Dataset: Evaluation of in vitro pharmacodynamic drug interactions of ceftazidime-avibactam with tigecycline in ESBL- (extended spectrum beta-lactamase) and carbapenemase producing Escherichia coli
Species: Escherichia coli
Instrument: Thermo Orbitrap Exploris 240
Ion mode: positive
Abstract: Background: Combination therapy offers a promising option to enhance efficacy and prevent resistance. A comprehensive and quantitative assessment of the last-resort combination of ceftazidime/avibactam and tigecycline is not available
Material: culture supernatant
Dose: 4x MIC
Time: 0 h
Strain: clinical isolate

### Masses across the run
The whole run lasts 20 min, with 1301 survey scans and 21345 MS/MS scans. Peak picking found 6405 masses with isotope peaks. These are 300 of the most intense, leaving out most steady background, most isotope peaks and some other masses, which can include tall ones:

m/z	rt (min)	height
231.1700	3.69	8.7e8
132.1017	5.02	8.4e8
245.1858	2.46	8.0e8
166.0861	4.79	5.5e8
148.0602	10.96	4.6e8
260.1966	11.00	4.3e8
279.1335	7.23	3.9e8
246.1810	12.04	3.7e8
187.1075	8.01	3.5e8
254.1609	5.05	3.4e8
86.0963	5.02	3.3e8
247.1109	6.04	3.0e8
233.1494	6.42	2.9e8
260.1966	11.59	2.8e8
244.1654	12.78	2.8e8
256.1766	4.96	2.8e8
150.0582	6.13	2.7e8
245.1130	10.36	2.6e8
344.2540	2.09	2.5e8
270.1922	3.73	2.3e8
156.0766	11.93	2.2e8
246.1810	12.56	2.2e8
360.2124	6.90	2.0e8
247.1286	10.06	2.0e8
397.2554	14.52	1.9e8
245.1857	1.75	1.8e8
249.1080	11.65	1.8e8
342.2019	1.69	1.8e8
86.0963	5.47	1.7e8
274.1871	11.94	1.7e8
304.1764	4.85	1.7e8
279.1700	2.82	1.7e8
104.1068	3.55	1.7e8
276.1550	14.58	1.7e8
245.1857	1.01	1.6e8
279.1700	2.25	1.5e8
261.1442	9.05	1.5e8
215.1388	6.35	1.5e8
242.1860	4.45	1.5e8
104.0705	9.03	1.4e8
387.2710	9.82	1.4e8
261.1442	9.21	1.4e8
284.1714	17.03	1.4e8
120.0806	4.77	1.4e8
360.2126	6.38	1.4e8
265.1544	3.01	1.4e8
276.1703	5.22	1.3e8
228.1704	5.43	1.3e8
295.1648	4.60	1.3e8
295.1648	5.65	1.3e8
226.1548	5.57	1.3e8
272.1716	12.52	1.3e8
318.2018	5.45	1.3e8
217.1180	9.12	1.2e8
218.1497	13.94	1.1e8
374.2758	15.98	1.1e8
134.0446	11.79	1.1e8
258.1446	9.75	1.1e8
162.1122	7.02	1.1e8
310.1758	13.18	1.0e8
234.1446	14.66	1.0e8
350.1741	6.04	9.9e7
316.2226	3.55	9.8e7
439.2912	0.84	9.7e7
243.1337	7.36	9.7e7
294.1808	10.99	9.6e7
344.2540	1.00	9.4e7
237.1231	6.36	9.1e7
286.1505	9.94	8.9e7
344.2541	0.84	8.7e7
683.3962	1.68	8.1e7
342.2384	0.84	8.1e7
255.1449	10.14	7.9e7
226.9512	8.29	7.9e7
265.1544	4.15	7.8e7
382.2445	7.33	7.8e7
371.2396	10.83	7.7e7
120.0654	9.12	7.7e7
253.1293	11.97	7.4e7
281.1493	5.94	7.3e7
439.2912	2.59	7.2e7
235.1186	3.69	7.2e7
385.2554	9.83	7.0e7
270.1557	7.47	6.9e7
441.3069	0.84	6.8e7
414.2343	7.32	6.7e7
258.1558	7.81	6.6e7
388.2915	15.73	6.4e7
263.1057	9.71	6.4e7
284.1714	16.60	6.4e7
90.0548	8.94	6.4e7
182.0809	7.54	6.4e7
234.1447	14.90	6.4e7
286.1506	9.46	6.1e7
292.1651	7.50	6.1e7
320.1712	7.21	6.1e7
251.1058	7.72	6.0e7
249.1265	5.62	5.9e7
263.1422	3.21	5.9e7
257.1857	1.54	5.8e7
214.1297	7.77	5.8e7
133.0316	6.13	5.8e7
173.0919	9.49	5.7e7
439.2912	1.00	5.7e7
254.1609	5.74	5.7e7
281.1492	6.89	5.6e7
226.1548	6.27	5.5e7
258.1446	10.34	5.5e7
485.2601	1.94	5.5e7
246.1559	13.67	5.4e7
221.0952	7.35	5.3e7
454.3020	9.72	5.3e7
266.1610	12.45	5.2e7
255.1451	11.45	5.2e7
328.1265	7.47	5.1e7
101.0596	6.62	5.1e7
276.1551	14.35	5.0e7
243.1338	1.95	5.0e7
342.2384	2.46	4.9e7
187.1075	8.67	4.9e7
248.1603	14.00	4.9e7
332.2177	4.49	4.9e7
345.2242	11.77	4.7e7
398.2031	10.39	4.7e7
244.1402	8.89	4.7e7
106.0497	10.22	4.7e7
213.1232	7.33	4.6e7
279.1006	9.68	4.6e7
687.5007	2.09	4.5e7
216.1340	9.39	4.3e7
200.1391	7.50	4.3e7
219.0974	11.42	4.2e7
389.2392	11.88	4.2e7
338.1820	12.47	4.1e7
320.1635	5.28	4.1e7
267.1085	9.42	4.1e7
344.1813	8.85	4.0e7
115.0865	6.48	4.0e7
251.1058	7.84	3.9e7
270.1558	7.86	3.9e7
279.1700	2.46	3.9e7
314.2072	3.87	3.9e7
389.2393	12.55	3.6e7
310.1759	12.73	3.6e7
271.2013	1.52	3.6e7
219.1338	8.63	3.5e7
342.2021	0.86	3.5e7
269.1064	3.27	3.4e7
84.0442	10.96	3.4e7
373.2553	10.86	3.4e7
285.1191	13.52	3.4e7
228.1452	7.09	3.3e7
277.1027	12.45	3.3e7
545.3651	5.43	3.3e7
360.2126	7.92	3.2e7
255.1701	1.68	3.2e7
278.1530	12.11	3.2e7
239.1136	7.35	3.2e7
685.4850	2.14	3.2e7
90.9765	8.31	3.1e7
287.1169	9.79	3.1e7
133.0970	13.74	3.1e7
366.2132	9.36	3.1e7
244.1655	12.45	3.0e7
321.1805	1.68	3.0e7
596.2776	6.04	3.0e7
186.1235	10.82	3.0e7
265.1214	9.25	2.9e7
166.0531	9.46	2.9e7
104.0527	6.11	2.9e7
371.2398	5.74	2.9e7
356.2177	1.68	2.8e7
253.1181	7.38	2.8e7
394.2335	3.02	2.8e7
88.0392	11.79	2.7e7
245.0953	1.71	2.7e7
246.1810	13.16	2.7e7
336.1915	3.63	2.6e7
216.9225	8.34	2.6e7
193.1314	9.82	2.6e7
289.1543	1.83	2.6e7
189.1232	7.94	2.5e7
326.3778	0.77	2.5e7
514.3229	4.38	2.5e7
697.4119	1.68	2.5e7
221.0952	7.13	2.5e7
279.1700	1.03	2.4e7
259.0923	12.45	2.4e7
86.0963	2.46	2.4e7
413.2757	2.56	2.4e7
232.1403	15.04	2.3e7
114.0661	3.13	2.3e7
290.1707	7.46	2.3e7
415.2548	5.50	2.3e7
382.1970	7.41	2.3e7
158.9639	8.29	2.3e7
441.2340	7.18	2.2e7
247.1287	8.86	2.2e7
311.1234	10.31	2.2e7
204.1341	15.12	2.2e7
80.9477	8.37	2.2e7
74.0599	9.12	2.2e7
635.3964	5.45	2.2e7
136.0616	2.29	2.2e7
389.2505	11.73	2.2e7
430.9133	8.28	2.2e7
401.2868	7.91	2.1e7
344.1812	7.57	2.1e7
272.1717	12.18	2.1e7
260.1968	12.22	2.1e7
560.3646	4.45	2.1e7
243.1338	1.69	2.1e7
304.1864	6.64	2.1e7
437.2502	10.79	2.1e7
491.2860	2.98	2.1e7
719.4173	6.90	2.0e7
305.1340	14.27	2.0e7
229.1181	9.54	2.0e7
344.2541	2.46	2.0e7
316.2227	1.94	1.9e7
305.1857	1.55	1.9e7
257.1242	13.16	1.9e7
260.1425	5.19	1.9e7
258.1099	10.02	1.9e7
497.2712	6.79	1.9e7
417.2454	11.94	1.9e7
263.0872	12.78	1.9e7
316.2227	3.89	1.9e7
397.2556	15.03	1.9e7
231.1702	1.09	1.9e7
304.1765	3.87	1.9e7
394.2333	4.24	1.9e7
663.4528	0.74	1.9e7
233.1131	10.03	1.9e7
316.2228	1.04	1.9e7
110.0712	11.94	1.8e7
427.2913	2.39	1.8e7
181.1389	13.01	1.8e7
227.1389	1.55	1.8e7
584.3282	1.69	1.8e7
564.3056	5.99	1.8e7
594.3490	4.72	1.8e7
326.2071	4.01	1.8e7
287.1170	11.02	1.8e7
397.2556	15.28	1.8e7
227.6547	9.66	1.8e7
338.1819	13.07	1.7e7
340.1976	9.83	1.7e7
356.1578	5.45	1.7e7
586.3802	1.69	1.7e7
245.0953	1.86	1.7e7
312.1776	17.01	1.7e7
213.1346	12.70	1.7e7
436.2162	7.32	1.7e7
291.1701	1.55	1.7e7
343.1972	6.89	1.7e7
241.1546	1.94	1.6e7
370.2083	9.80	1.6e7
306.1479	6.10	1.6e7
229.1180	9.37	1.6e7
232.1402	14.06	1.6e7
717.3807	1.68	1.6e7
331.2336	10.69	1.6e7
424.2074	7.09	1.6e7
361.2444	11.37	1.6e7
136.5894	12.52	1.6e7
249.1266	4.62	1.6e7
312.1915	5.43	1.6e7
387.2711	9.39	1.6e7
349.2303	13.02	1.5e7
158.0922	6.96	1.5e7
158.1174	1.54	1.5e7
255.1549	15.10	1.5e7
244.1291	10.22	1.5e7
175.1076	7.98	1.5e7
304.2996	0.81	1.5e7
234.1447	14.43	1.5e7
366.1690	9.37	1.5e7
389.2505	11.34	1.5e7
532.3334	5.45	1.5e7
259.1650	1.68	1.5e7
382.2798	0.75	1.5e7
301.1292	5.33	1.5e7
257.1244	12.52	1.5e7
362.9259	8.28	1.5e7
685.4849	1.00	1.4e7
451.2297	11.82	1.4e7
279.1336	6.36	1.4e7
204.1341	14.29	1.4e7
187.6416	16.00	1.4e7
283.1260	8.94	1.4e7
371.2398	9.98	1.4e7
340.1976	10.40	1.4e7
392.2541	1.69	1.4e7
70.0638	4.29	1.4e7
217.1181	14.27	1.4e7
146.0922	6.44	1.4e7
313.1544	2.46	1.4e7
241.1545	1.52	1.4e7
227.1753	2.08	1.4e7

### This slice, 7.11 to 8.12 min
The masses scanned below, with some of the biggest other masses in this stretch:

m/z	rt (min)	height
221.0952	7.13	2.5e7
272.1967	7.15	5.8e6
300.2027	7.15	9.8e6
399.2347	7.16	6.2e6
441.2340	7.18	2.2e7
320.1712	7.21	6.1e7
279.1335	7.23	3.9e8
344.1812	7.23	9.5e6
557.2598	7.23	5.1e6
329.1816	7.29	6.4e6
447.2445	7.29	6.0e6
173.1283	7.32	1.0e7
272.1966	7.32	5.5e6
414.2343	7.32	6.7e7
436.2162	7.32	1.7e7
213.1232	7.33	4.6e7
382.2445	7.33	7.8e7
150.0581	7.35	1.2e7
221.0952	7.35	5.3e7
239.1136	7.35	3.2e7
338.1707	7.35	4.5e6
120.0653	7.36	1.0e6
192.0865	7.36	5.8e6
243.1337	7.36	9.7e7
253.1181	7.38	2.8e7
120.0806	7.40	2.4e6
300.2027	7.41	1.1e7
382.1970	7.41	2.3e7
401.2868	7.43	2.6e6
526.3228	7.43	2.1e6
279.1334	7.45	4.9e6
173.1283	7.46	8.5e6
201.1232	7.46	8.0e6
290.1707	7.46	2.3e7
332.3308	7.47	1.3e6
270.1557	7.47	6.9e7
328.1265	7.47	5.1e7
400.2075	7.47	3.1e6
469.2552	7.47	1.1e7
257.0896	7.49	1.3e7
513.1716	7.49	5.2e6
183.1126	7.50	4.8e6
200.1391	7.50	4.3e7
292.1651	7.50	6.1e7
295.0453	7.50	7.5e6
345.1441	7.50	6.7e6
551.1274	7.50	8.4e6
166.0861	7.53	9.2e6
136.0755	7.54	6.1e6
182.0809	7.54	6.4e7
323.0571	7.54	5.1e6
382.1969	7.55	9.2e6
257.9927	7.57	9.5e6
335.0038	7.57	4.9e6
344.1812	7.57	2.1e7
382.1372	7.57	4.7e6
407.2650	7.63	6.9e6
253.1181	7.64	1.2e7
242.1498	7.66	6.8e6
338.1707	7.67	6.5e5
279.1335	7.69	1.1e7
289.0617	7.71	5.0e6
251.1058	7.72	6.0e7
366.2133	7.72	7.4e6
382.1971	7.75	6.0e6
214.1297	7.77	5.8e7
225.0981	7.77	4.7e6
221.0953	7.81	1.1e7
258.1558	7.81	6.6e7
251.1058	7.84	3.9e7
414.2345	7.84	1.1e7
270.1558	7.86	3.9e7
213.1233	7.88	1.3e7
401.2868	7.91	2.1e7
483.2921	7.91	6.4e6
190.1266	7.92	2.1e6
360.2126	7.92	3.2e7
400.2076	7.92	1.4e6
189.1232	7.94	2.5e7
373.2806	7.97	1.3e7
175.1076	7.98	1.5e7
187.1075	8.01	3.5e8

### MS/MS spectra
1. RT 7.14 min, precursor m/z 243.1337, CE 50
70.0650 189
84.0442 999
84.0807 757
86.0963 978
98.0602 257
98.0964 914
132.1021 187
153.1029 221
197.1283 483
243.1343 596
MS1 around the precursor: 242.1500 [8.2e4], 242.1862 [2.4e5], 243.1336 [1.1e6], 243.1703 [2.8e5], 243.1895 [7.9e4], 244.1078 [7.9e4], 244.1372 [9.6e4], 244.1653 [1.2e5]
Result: Composition C11H19N2O4+; not identified further. This scan alone may not settle the call.
Peak formulas, by exact mass: 70.0650 C4H8N+; 84.0442 C4H6NO+; 84.0807 C5H10N+; 86.0963 C5H12N+; 98.0602 C5H8NO+; 98.0964 C6H12N+; 132.1021 C6H14NO2+; 153.1029 C8H13N2O+ (C3H6O3 lost); 197.1283 C10H17N2O2+ (CH2O2 lost); 243.1343 C11H19N2O4+ precursor

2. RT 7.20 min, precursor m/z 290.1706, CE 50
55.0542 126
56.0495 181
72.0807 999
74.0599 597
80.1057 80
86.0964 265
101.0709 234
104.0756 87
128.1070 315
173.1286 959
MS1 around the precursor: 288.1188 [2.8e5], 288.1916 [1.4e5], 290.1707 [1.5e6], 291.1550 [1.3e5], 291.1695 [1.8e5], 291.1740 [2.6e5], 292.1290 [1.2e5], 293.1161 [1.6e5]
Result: Tentatively Thr-Val-Ala, CC(NC(=O)C(NC(=O)C(N)C(C)O)C(C)C)C(=O)O or a related isomer (C12H23N3O5, [M+H]+).
Peak formulas, by exact mass: 55.0542 C4H7+; 56.0495 C3H6N+; 72.0807 C4H10N+; 74.0599 C3H8NO+; 86.0964 C5H12N+; 101.0709 C4H9N2O+; 128.1070 C7H14NO+; 173.1286 C8H17N2O2+

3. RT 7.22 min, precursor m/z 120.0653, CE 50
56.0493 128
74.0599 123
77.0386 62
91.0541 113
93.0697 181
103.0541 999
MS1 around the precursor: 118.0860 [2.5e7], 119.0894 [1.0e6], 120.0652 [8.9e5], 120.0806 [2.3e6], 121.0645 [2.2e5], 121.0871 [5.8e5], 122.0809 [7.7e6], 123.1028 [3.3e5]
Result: Composition C4H10NO3+; not identified further. The spectrum may be mixed.

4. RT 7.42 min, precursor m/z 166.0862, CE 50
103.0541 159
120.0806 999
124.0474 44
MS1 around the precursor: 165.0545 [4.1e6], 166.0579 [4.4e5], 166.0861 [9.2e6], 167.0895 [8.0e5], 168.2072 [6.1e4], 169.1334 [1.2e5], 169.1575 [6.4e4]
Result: Neutral formula C9H11NO2 ([M+H]+); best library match Phenylalanine, SMILES NC(Cc1ccccc1)C(=O)O. (Carboxylic acids and derivatives).
Peak formulas, by exact mass: 103.0541 C8H7+ (CH5NO2 lost); 120.0806 C8H10N+ (CH2O2 lost)

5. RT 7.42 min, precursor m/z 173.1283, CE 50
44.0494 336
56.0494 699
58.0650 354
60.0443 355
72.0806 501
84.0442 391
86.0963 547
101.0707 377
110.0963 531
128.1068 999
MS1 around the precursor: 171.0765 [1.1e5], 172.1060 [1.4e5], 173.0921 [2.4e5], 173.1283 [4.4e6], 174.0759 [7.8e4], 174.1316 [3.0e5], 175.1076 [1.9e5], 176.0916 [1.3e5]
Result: This mass peaks at the same time as that of scan 2, whose fragments include this mass, so it may be a piece formed before the scan. Going by this scan only: Composition C8H17N2O2+; not identified further.
Peak formulas, by exact mass: 44.0494 C2H6N+; 56.0494 C3H6N+; 58.0650 C3H8N+; 60.0443 C2H6NO+; 72.0806 C4H10N+; 84.0442 C4H6NO+ (C4H11NO lost); 86.0963 C5H12N+ (C3H5NO2 lost); 101.0707 C4H9N2O+ (C4H8O lost); 110.0963 C7H12N+ (CH5NO2 lost); 128.1068 C7H14NO+ (CH3NO lost)

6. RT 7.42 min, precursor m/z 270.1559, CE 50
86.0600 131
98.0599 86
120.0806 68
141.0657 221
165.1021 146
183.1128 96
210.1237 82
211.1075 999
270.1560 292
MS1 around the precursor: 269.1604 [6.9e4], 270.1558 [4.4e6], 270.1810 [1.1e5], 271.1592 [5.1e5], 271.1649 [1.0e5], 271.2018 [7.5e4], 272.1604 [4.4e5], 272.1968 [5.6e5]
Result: Ion C11H20N5O3+, likely [M+H]+ of C11H19N5O3; structure open. Class: Carboxylic acids and derivatives.
Structure candidates for C11H19N5O3 [M+H]+, most likely first: N=C(N)NCCCC1NC(=O)C2CC(O)CN2C1=O (in silico), p=20%; not listed, p=80%
Peak formulas, by exact mass: 86.0600 C4H8NO+; 98.0599 C5H8NO+; 120.0806 C8H10N+; 141.0657 C6H9N2O2+; 165.1021 C9H13N2O+; 183.1128 C9H15N2O2+ (C2H5N3O lost); 210.1237 C10H16N3O2+ (CH4N2O lost); 211.1075 C10H15N2O3+ (CH5N3 lost); 270.1560 C11H20N5O3+ precursor

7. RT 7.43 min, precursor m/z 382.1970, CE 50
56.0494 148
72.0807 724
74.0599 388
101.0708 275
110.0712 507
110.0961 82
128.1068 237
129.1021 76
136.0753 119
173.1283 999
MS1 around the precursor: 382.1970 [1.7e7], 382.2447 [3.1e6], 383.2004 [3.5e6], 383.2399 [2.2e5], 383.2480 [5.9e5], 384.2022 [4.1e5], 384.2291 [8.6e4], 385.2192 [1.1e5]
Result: Ion C18H28N3O6+, likely [M+H]+ of C18H27N3O6; structure open. Class: Polypeptides.
Structure candidates for C18H27N3O6 [M+H]+, most likely first: Thr-Val-Tyr, CC(C)C(NC(=O)C(N)C(C)O)C(=O)NC(Cc1ccc(O)cc1)C(=O)O, p=50%; Val-Thr-Tyr, CC(C)C(N)C(=O)NC(C(=O)NC(Cc1ccc(O)cc1)C(=O)O)C(C)O, p=4%; not listed, p=46%
Peak formulas, by exact mass: 56.0494 C3H6N+; 72.0807 C4H10N+; 74.0599 C3H8NO+; 101.0708 C4H9N2O+; 110.0712 C5H8N3+; 110.0961 C7H12N+; 128.1068 C7H14NO+; 129.1021 C6H13N2O+; 136.0753 C8H10NO+; 173.1283 C8H17N2O2+

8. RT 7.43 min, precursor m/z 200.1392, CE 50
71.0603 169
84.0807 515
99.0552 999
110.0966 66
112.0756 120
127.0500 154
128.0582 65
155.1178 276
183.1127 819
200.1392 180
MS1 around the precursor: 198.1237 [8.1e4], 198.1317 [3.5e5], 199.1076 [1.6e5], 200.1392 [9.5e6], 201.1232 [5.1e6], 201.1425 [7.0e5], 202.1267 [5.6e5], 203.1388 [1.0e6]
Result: Composition C9H18N3O2+; not identified further. Class: Carboxylic acids and derivatives.
Structure candidates for C9H17N3O2 [M+H]+, most likely first: 3-(4-aminobutyl)-6-methylpiperazine-2,5-dione, CC1NC(=O)C(CCCCN)NC1=O, p=27%; not listed, p=73%
Peak formulas, by exact mass: 71.0603 C3H7N2+; 84.0807 C5H10N+; 99.0552 C4H7N2O+; 110.0966 C7H12N+ (C2H6N2O2 lost); 112.0756 C6H10NO+ (C3H8N2O lost); 127.0500 C5H7N2O2+ (C4H11N lost); 155.1178 C8H15N2O+ (CH3NO lost); 183.1127 C9H15N2O2+ (NH3 lost); 200.1392 C9H18N3O2+ precursor

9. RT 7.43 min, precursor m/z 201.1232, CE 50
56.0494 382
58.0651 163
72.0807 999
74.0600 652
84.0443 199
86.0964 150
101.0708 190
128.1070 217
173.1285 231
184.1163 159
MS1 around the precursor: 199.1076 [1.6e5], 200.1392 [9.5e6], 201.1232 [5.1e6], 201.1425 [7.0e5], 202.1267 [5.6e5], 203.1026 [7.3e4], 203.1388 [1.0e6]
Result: Composition C9H17N2O3+; not identified further.
Structure candidates for C9H16N2O3 [M+H]+, most likely first: 3-[(1R)-1-hydroxyethyl]-6-propan-2-ylpiperazine-2,5-dione, CC(C)C1NC(=O)C(C(C)O)NC1=O, p=16%; not listed, p=84%
Peak formulas, by exact mass: 56.0494 C3H6N+; 58.0651 C3H8N+; 72.0807 C4H10N+; 74.0600 C3H8NO+; 84.0443 C4H6NO+; 86.0964 C5H12N+; 101.0708 C4H9N2O+; 128.1070 C7H14NO+ (C2H3NO2 lost); 173.1285 C8H17N2O2+ (CO lost)

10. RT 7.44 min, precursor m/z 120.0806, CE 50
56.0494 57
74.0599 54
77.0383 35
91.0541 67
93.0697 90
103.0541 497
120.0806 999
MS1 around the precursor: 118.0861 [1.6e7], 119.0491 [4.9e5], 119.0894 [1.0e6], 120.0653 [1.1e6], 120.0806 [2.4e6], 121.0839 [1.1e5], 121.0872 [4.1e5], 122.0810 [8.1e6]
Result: Composition C8H10N+; not identified further. Possibly formed in the source.
Peak formulas, by exact mass: 56.0494 C3H6N+ (C5H4 lost); 77.0383 C6H5+ (C2H5N lost); 91.0541 C7H7+ (CH3N lost); 93.0697 C7H9+ (HCN lost); 103.0541 C8H7+ (NH3 lost); 120.0806 C8H10N+ precursor

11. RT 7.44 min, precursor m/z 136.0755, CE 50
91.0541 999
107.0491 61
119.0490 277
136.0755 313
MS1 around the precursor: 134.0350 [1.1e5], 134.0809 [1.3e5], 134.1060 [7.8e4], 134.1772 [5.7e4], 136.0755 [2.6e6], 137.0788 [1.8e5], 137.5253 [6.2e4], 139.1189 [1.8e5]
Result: Composition C8H10NO+; not identified further. Possibly formed in the source.
Peak formulas, by exact mass: 91.0541 C7H7+ (CH3NO lost); 107.0491 C7H7O+ (CH3N lost); 119.0490 C8H7O+ (NH3 lost); 136.0755 C8H10NO+ precursor

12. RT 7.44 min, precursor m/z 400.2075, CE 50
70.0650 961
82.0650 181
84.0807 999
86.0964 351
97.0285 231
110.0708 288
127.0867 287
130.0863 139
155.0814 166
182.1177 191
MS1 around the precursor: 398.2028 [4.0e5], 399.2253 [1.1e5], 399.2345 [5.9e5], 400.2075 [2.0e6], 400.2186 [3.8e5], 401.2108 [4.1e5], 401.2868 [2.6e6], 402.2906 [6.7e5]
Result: Composition C18H30N3O7+; not identified further. This ion alone may not settle the call.
Peak formulas, by exact mass: 70.0650 C4H8N+; 82.0650 C5H8N+; 84.0807 C5H10N+; 86.0964 C5H12N+; 97.0285 C5H5O2+; 110.0708 C5H8N3+; 127.0867 C6H11N2O+; 130.0863 C6H12NO2+; 155.0814 C7H11N2O2+; 182.1177 C10H16NO2+

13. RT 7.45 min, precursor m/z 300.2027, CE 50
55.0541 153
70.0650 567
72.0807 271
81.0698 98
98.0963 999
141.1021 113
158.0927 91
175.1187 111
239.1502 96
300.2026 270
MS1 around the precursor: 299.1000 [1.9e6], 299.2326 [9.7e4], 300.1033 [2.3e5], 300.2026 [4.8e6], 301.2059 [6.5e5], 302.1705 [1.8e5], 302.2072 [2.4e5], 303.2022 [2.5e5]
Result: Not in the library, but it fragments like Valylarginine (CC(C)C(N)C(=O)NC(CCCN=C(N)N)C(=O)O) offset by +26.0157 = +C2H2. That gives C13H25N5O3 ([M+H]+). The link is tentative.
Peak formulas, by exact mass: 55.0541 C4H7+; 70.0650 C4H8N+; 72.0807 C4H10N+; 81.0698 C6H9+; 98.0963 C6H12N+; 141.1021 C7H13N2O+; 158.0927 C6H12N3O2+; 175.1187 C6H15N4O2+; 239.1502 C11H19N4O2+ (C2H7NO lost); 300.2026 C13H26N5O3+ precursor

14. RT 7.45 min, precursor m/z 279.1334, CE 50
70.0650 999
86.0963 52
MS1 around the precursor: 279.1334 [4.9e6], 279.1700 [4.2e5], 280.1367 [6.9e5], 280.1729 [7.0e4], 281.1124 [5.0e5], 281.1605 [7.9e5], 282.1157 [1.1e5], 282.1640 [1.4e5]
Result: Best ion formula, uncertain: C14H19N2O4+. Class: Carboxylic acids and derivatives.
Structure candidates for C14H18N2O4 [M+H]+, most likely first: prolyltyrosine, O=C(O)C(Cc1ccc(O)cc1)NC(=O)C1CCCN1, p=44%; not listed, p=56%
Peak formulas, by exact mass: 70.0650 C4H8N+; 86.0963 C5H12N+

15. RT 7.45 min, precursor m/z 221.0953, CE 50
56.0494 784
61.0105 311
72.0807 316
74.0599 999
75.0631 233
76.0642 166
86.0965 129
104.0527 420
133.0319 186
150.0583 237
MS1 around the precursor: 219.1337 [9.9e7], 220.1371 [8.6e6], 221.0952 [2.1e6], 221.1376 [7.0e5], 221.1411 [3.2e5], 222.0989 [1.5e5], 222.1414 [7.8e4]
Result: Ion C8H17N2O3S+, likely [M+H]+ of C8H16N2O3S; structure open. Class: Carboxylic acids and derivatives.
Structure candidates for C8H16N2O3S [M+H]+, most likely first: Alanyl-methionine, CSCCC(NC(=O)C(C)N)C(=O)O, p=49%; not listed, p=51%
Peak formulas, by exact mass: 56.0494 C3H6N+; 61.0105 C2H5S+; 72.0807 C4H10N+; 74.0599 C3H8NO+; 86.0965 C5H12N+; 104.0527 C4H10NS+; 133.0319 C5H9O2S+ (C3H8N2O lost); 150.0583 C5H12NO2S+ (C3H5NO lost)

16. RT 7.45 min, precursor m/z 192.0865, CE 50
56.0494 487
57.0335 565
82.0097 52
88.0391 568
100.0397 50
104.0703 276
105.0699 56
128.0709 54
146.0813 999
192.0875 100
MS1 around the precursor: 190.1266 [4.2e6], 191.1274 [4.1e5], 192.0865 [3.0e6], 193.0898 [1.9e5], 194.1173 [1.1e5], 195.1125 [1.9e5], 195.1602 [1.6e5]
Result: Ion C7H14NO5+, likely [M+H]+ of C7H13NO5; structure open. Class: Carboxylic acids and derivatives.
Structure candidates for C7H13NO5 [M+H]+, most likely first: CC1(C(=O)O)NC(CO)(CO)CO1, p=34%; not listed, p=66%
Peak formulas, by exact mass: 56.0494 C3H6N+; 57.0335 C3H5O+; 88.0391 C3H6NO2+; 100.0397 C4H6NO2+ (C3H8O3 lost); 104.0703 C4H10NO2+ (C3H4O3 lost); 128.0709 C6H10NO2+ (CH2O2 + H2O lost); 146.0813 C6H12NO3+ (CH2O2 lost); 192.0875 C7H14NO5+ precursor

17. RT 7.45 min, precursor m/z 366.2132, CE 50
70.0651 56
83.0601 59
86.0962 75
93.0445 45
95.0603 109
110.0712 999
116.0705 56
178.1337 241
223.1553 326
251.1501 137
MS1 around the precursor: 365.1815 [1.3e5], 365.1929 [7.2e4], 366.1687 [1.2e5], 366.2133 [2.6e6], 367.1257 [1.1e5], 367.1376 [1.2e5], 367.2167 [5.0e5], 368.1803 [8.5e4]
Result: Ion C17H28N5O4+, likely [M+H]+ of C17H27N5O4; structure open. Class: Carboxylic acids and derivatives.
Structure candidates for C17H27N5O4 [M+H]+, most likely first: CC(C)CC(NC(=O)C(N)Cc1cnc[nH]1)C(=O)N1CCCC1C(=O)O, p=44%; CCC(C)C(NC(=O)C(N)Cc1cnc[nH]1)C(=O)N1CCCC1C(=O)O, p=16%; not listed, p=40%
Peak formulas, by exact mass: 70.0651 C4H8N+; 83.0601 C4H7N2+; 86.0962 C5H12N+; 93.0445 C5H5N2+; 95.0603 C5H7N2+; 110.0712 C5H8N3+; 116.0705 C5H10NO2+; 178.1337 C10H16N3+; 223.1553 C11H19N4O+; 251.1501 C12H19N4O2+

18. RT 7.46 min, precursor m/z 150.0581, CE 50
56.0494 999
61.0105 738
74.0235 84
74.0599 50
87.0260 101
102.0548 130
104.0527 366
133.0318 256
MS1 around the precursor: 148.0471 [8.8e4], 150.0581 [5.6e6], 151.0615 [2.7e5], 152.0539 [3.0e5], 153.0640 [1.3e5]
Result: C5H11NO2S, seen as [M+H]+. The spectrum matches Methionine, CSCCC(N)C(=O)O (MSI level 2). Regioisomers cannot be ruled out by MS2. (Carboxylic acids and derivatives).
Peak formulas, by exact mass: 56.0494 C3H6N+ (C2H6O2S lost); 61.0105 C2H5S+ (C3H7NO2 lost); 74.0235 C2H4NO2+ (C3H8S lost); 74.0599 C3H8NO+ (C2H4OS lost); 87.0260 C4H7S+ (CH5NO2 lost); 102.0548 C4H8NO2+ (CH4S lost); 104.0527 C4H10NS+ (CH2O2 lost); 133.0318 C5H9O2S+ (NH3 lost)

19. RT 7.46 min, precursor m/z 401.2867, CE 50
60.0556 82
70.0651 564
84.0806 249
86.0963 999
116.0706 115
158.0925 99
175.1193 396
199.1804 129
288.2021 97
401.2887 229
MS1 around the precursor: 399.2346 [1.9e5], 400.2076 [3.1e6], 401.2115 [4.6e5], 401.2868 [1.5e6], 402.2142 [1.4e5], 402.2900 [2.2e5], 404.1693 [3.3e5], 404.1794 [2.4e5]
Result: [M+H]+ of C18H36N6O4: isoleucylleucylarginine, CCC(C)C(N)C(=O)NC(CC(C)C)C(=O)NC(CCCN=C(N)N)C(=O)O, or an isomer much like it. Class: Polypeptides.
Peak formulas, by exact mass: 70.0651 C4H8N+; 84.0806 C5H10N+; 86.0963 C5H12N+; 116.0706 C5H10NO2+; 158.0925 C6H12N3O2+; 175.1193 C6H15N4O2+; 199.1804 C11H23N2O+; 288.2021 C12H26N5O3+; 401.2887 C18H37N6O4+ precursor

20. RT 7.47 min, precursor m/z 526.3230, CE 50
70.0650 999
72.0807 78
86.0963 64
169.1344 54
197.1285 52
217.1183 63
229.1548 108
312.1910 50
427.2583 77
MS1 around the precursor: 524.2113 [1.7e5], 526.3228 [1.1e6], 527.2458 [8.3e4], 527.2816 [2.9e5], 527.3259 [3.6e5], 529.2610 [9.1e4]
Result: Ion C25H44N5O7+, likely [M+H]+ of C25H43N5O7; structure open. Class: Polypeptides.
Peak formulas, by exact mass: 70.0650 C4H8N+; 72.0807 C4H10N+; 86.0963 C5H12N+; 197.1285 C10H17N2O2+; 217.1183 C9H17N2O4+; 229.1548 C11H21N2O3+; 312.1910 C15H26N3O4+

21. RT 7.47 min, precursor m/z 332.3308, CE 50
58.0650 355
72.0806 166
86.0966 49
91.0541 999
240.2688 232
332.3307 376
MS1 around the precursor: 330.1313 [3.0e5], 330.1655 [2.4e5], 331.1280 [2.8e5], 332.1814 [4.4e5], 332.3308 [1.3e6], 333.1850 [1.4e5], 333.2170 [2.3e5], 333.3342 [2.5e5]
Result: Composition C23H42N+; not identified further. Class: Benzene and substituted derivatives.
Peak formulas, by exact mass: 58.0650 C3H8N+; 72.0806 C4H10N+; 86.0966 C5H12N+; 91.0541 C7H7+; 240.2688 C16H34N+ (C7H8 lost); 332.3307 C23H42N+ precursor

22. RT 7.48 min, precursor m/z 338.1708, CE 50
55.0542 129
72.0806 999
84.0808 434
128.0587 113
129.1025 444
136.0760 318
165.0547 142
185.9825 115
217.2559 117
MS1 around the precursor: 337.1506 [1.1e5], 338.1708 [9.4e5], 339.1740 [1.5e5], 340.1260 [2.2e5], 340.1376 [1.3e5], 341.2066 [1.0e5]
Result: Ion C16H24N3O5+, likely [M+H]+ of C16H23N3O5; structure open.
Structure candidates for C16H23N3O5 [M+H]+, most likely first: Gly-Val-Tyr, CC(C)C(NC(=O)CN)C(=O)NC(Cc1ccc(O)cc1)C(=O)O, p=45%; Val-Gly-Tyr, CC(C)C(N)C(=O)NCC(=O)NC(Cc1ccc(O)cc1)C(=O)O, p=5%; not listed, p=50%
Peak formulas, by exact mass: 55.0542 C4H7+; 72.0806 C4H10N+; 84.0808 C5H10N+; 129.1025 C6H13N2O+; 136.0760 C8H10NO+; 165.0547 C9H9O3+

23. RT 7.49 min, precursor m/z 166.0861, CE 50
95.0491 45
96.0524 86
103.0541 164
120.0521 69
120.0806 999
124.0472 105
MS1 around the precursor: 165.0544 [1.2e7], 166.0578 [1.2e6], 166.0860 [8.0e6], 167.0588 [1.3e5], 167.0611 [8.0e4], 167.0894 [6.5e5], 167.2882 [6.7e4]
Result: [M+H]+, C9H11NO2, NC(Cc1ccccc1)C(=O)O, Phenylalanine [level 2]. (Organic acids and derivatives > Carboxylic acids and derivatives).
Peak formulas, by exact mass: 103.0541 C8H7+ (CH5NO2 lost); 120.0806 C8H10N+ (CH2O2 lost)

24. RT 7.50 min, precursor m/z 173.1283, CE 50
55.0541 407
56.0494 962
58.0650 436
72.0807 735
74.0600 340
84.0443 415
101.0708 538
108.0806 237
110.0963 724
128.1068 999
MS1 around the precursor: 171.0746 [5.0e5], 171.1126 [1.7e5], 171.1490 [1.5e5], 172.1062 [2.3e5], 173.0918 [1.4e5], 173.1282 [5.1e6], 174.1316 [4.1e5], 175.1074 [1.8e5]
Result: This mass peaks at the same time as that of scan 2, which has this ion among its fragments, so it may be a piece formed before the scan. Going by this scan only: Composition C8H17N2O2+; not identified further.
Peak formulas, by exact mass: 55.0541 C4H7+; 56.0494 C3H6N+; 58.0650 C3H8N+; 72.0807 C4H10N+; 74.0600 C3H8NO+ (C5H9NO lost); 84.0443 C4H6NO+ (C4H11NO lost); 101.0708 C4H9N2O+ (C4H8O lost); 108.0806 C7H10N+; 110.0963 C7H12N+ (CH5NO2 lost); 128.1068 C7H14NO+ (CH3NO lost)

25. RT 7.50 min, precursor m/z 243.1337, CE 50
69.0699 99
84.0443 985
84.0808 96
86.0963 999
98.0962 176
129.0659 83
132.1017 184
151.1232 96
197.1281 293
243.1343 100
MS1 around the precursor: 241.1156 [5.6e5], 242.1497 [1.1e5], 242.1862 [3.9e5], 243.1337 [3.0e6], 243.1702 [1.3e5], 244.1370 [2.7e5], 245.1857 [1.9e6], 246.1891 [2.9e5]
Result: Level 3: related to the [M+H]+ ion of Pyroglutamylvaline, CC(C)C(NC(=O)C1CCC(=O)N1)C(=O)O, with +CH2 (+14.0157 Da). That gives C11H18N2O4 ([M+H]+). The scaffold is a hypothesis.
Peak formulas, by exact mass: 69.0699 C5H9+; 84.0443 C4H6NO+; 84.0808 C5H10N+; 86.0963 C5H12N+; 129.0659 C5H9N2O2+; 132.1017 C6H14NO2+; 197.1281 C10H17N2O2+ (CH2O2 lost); 243.1343 C11H19N2O4+ precursor

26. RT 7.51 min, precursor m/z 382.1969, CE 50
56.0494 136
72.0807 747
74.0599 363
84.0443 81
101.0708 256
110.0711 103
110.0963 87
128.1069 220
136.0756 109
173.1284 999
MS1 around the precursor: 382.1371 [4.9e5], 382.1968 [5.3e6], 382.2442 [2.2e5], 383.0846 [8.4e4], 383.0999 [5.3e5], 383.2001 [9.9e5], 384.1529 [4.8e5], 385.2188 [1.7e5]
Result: Ion C18H28N3O6+, likely [M+H]+ of C18H27N3O6; structure open. Class: Polypeptides.
Structure candidates for C18H27N3O6 [M+H]+, most likely first: Thr-Val-Tyr, CC(C)C(NC(=O)C(N)C(C)O)C(=O)NC(Cc1ccc(O)cc1)C(=O)O, p=50%; Val-Thr-Tyr, CC(C)C(N)C(=O)NC(C(=O)NC(Cc1ccc(O)cc1)C(=O)O)C(C)O, p=4%; not listed, p=46%
Peak formulas, by exact mass: 56.0494 C3H6N+; 72.0807 C4H10N+; 74.0599 C3H8NO+; 84.0443 C4H6NO+; 101.0708 C4H9N2O+; 110.0711 C5H8N3+; 110.0963 C7H12N+; 128.1069 C7H14NO+; 136.0756 C8H10NO+; 173.1284 C8H17N2O2+

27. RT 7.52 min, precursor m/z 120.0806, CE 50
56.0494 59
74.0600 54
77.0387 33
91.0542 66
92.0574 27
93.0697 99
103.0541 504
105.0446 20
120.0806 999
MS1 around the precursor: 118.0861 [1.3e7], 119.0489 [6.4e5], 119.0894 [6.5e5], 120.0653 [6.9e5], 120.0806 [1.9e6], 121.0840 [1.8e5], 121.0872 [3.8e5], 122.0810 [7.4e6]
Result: Composition C8H10N+; not identified further. Possibly formed in the source.
Peak formulas, by exact mass: 56.0494 C3H6N+ (C5H4 lost); 77.0387 C6H5+ (C2H5N lost); 91.0542 C7H7+ (CH3N lost); 93.0697 C7H9+ (HCN lost); 103.0541 C8H7+ (NH3 lost); 120.0806 C8H10N+ precursor

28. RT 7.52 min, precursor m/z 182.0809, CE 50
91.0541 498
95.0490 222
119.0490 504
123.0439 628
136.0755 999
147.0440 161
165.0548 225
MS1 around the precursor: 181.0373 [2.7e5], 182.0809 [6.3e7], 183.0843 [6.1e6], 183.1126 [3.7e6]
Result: Putatively Tyrosine (C9H11NO3, [M+H]+): NC(Cc1ccc(O)cc1)C(=O)O. (Organic acids and derivatives > Carboxylic acids and derivatives).
Peak formulas, by exact mass: 91.0541 C7H7+ (C2H5NO3 lost); 95.0490 C6H7O+ (C3H5NO2 lost); 119.0490 C8H7O+ (CH5NO2 lost); 123.0439 C7H7O2+ (C2H5NO lost); 136.0755 C8H10NO+ (CH2O2 lost); 147.0440 C9H7O2+ (H2O + NH3 lost); 165.0548 C9H9O3+ (NH3 lost)

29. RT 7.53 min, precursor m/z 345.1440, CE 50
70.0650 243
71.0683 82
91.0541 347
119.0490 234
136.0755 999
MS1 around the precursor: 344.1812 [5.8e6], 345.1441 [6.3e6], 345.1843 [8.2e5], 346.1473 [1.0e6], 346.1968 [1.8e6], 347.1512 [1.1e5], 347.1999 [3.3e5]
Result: Level 3: C18H20N2O5 | [M+H]+ | Tyr-Tyr or isomer | NC(Cc1ccc(O)cc1)C(=O)NC(Cc1ccc(O)cc1)C(=O)O. Compound class: Organic acids and derivatives / Carboxylic acids and derivatives.
Peak formulas, by exact mass: 91.0541 C7H7+; 119.0490 C8H7O+; 136.0755 C8H10NO+

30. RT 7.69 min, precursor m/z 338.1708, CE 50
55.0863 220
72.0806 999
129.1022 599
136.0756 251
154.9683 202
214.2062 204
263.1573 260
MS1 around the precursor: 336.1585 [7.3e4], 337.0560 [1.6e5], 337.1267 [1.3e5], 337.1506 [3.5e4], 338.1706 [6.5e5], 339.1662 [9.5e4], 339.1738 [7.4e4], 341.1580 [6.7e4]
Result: Ion C16H24N3O5+, likely [M+H]+ of C16H23N3O5; structure open.
Structure candidates for C16H23N3O5 [M+H]+, most likely first: Gly-Val-Tyr, CC(C)C(NC(=O)CN)C(=O)NC(Cc1ccc(O)cc1)C(=O)O, p=7%; Val-Gly-Tyr, CC(C)C(N)C(=O)NCC(=O)NC(Cc1ccc(O)cc1)C(=O)O, p=5%; not listed, p=88%
Peak formulas, by exact mass: 72.0806 C4H10N+; 129.1022 C6H13N2O+; 136.0756 C8H10NO+

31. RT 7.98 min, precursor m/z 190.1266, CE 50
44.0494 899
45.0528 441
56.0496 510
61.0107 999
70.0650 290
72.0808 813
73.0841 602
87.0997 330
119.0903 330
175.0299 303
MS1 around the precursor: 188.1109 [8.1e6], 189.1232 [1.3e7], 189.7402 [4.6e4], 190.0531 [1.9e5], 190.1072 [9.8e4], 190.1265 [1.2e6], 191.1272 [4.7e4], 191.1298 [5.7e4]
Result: Composition C8H17N2O3+; not identified further. The selected precursor is its M+1 isotope peak.

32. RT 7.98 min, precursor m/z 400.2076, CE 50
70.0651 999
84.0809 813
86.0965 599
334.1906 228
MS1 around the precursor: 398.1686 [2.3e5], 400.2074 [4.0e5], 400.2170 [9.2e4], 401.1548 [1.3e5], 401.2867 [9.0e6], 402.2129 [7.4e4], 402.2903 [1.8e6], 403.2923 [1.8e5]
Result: Best ion formula, uncertain: C18H30N3O7+. This ion alone may not settle the call.
Peak formulas, by exact mass: 70.0651 C4H8N+; 84.0809 C5H10N+; 86.0965 C5H12N+

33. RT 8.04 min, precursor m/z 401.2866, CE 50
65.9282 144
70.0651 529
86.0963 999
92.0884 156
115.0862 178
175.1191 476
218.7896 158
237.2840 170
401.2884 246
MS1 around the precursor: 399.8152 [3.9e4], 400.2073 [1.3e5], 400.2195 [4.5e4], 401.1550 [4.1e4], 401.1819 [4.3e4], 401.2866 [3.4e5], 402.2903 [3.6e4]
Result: Composition C18H37N6O4+; not identified further. Class: Polypeptides.
Peak formulas, by exact mass: 70.0651 C4H8N+; 86.0963 C5H12N+; 115.0862 C5H11N2O+; 175.1191 C6H15N4O2+; 401.2884 C18H37N6O4+ precursor

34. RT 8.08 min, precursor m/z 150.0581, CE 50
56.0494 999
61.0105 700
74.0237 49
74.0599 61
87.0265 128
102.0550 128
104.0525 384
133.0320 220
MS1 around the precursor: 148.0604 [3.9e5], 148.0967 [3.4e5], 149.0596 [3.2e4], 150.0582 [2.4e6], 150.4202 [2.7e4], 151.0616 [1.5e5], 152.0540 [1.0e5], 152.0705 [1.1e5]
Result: Neutral formula C5H11NO2S ([M+H]+); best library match Methionine, SMILES CSCCC(N)C(=O)O. A positional isomer or stereoisomer could give the same spectrum. Class: Organic acids and derivatives > Carboxylic acids and derivatives.
Peak formulas, by exact mass: 56.0494 C3H6N+ (C2H6O2S lost); 61.0105 C2H5S+ (C3H7NO2 lost); 74.0237 C2H4NO2+ (C3H8S lost); 74.0599 C3H8NO+ (C2H4OS lost); 87.0265 C4H7S+ (CH5NO2 lost); 102.0550 C4H8NO2+ (CH4S lost); 104.0525 C4H10NS+ (CH2O2 lost); 133.0320 C5H9O2S+ (NH3 lost)

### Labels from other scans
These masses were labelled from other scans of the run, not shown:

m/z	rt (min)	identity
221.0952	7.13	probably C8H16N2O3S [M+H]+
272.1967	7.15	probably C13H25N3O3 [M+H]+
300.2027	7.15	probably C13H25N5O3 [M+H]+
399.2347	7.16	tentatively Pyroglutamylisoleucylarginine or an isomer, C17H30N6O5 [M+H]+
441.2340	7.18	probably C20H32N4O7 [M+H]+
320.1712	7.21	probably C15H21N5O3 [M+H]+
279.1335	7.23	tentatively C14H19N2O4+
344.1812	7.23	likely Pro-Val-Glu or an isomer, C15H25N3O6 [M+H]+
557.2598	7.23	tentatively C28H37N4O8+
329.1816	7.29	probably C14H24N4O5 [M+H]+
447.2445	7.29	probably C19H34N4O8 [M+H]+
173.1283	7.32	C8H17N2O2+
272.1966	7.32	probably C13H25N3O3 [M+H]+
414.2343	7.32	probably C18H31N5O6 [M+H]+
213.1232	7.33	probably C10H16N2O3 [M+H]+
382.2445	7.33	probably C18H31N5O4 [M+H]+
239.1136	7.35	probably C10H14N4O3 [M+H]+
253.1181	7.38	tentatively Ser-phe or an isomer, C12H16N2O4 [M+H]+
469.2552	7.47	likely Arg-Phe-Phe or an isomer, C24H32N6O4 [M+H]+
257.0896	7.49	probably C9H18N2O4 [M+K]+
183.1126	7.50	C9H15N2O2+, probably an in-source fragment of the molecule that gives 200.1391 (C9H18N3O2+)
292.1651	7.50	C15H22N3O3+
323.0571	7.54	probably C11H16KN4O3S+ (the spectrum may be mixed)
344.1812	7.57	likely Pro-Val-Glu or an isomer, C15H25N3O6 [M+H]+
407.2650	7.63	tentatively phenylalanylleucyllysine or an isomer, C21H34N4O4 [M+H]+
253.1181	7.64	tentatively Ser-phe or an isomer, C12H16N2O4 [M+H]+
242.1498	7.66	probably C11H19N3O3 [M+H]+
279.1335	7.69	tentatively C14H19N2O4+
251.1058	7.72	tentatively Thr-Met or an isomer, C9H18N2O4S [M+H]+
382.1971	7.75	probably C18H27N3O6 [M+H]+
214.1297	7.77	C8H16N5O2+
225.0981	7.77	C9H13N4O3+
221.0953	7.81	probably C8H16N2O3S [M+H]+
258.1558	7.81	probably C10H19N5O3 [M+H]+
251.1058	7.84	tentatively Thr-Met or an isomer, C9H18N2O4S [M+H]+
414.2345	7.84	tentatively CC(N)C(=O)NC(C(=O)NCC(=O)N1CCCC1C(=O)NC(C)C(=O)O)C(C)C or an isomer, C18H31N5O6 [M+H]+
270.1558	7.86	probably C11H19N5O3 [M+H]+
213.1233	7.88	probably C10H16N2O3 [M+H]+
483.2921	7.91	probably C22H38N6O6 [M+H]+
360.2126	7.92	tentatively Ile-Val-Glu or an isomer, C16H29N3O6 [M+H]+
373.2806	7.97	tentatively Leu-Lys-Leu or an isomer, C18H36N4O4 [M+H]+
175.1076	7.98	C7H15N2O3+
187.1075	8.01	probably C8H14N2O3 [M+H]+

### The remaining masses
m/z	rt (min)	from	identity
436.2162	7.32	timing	probably [M+Na]+ of the molecule that gives 414.2343 (C18H31N5O6)
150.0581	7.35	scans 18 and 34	putatively Methionine, C5H11NO2S [M+H]+
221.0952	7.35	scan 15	probably C8H16N2O3S [M+H]+
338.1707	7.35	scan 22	probably C16H23N3O5 [M+H]+
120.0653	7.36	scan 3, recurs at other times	probably C4H10NO3+ (the spectrum may be mixed) (perhaps background, or a peak's tail)
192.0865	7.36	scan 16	probably C7H13NO5 [M+H]+
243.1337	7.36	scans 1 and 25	probably C11H18N2O4 [M+H]+
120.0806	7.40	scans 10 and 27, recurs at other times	C8H10N+ (perhaps background, or a peak's tail)
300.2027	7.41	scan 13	probably C13H25N5O3 [M+H]+
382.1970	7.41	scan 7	probably C18H27N3O6 [M+H]+
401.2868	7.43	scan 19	isoleucylleucylarginine or an isomer, C18H36N6O4 [M+H]+
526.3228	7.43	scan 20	probably C25H43N5O7 [M+H]+
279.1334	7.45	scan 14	tentatively C14H19N2O4+
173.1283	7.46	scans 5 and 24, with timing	C8H17N2O2+, probably an in-source fragment of the molecule that gives 290.1707 (tentatively Thr-Val-Ala or an isomer)
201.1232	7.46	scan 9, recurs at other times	C9H17N2O3+ (perhaps background, or a peak's tail)
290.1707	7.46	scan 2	tentatively Thr-Val-Ala or an isomer, C12H23N3O5 [M+H]+
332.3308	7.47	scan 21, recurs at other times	C23H42N+ (perhaps background, or a peak's tail)
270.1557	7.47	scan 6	probably C11H19N5O3 [M+H]+
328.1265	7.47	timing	probably [M+K]+ of the molecule that gives 290.1707 (tentatively Thr-Val-Ala or an isomer)
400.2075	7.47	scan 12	probably C18H30N3O7+
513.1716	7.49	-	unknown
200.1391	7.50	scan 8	C9H18N3O2+
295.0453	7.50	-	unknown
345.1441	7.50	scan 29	tentatively Tyr-Tyr or an isomer, C18H20N2O5 [M+H]+
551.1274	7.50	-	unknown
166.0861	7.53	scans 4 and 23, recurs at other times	putatively Phenylalanine, C9H11NO2 [M+H]+ (perhaps background, or a peak's tail)
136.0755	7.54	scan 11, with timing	C8H10NO+, probably an in-source fragment of the molecule that gives 182.0809 (putatively Tyrosine)
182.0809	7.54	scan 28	putatively Tyrosine, C9H11NO3 [M+H]+
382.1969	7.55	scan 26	probably C18H27N3O6 [M+H]+
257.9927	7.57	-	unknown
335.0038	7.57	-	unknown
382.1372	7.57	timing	probably [M+K]+ of the molecule that gives 344.1812 (likely Pro-Val-Glu or an isomer)
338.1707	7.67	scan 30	probably C16H23N3O5 [M+H]+
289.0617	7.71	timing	probably [M+K]+ of the molecule that gives 251.1058 (tentatively Thr-Met or an isomer)
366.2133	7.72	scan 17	probably C17H27N5O4 [M+H]+
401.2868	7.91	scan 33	C18H37N6O4+
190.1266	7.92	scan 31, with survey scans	probably an isotope peak of 189.1232
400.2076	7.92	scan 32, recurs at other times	tentatively C18H30N3O7+ (perhaps background, or a peak's tail)
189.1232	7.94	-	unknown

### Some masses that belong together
- At 7.32 min, 2 masses probably come from one molecule, C18H31N5O6: 414.2343 [M+H]+ and 436.2162 [M+Na]+.
- At 7.46 min, 3 masses probably come from one molecule, tentatively Thr-Val-Ala or an isomer (C12H23N3O5): 290.1707 [M+H]+, 328.1265 [M+K]+ and 173.1283 fragment.
- At 7.54 min, 2 masses probably come from one molecule, putatively Tyrosine (C9H11NO3): 182.0809 [M+H]+ and 136.0755 fragment.
- At 7.57 min, 2 masses probably come from one molecule, likely Pro-Val-Glu or an isomer (C15H25N3O6): 344.1812 [M+H]+ and 382.1372 [M+K]+.
- At 7.72 min, 2 masses probably come from one molecule, tentatively Thr-Met or an isomer (C9H18N2O4S): 251.1058 [M+H]+ and 289.0617 [M+K]+.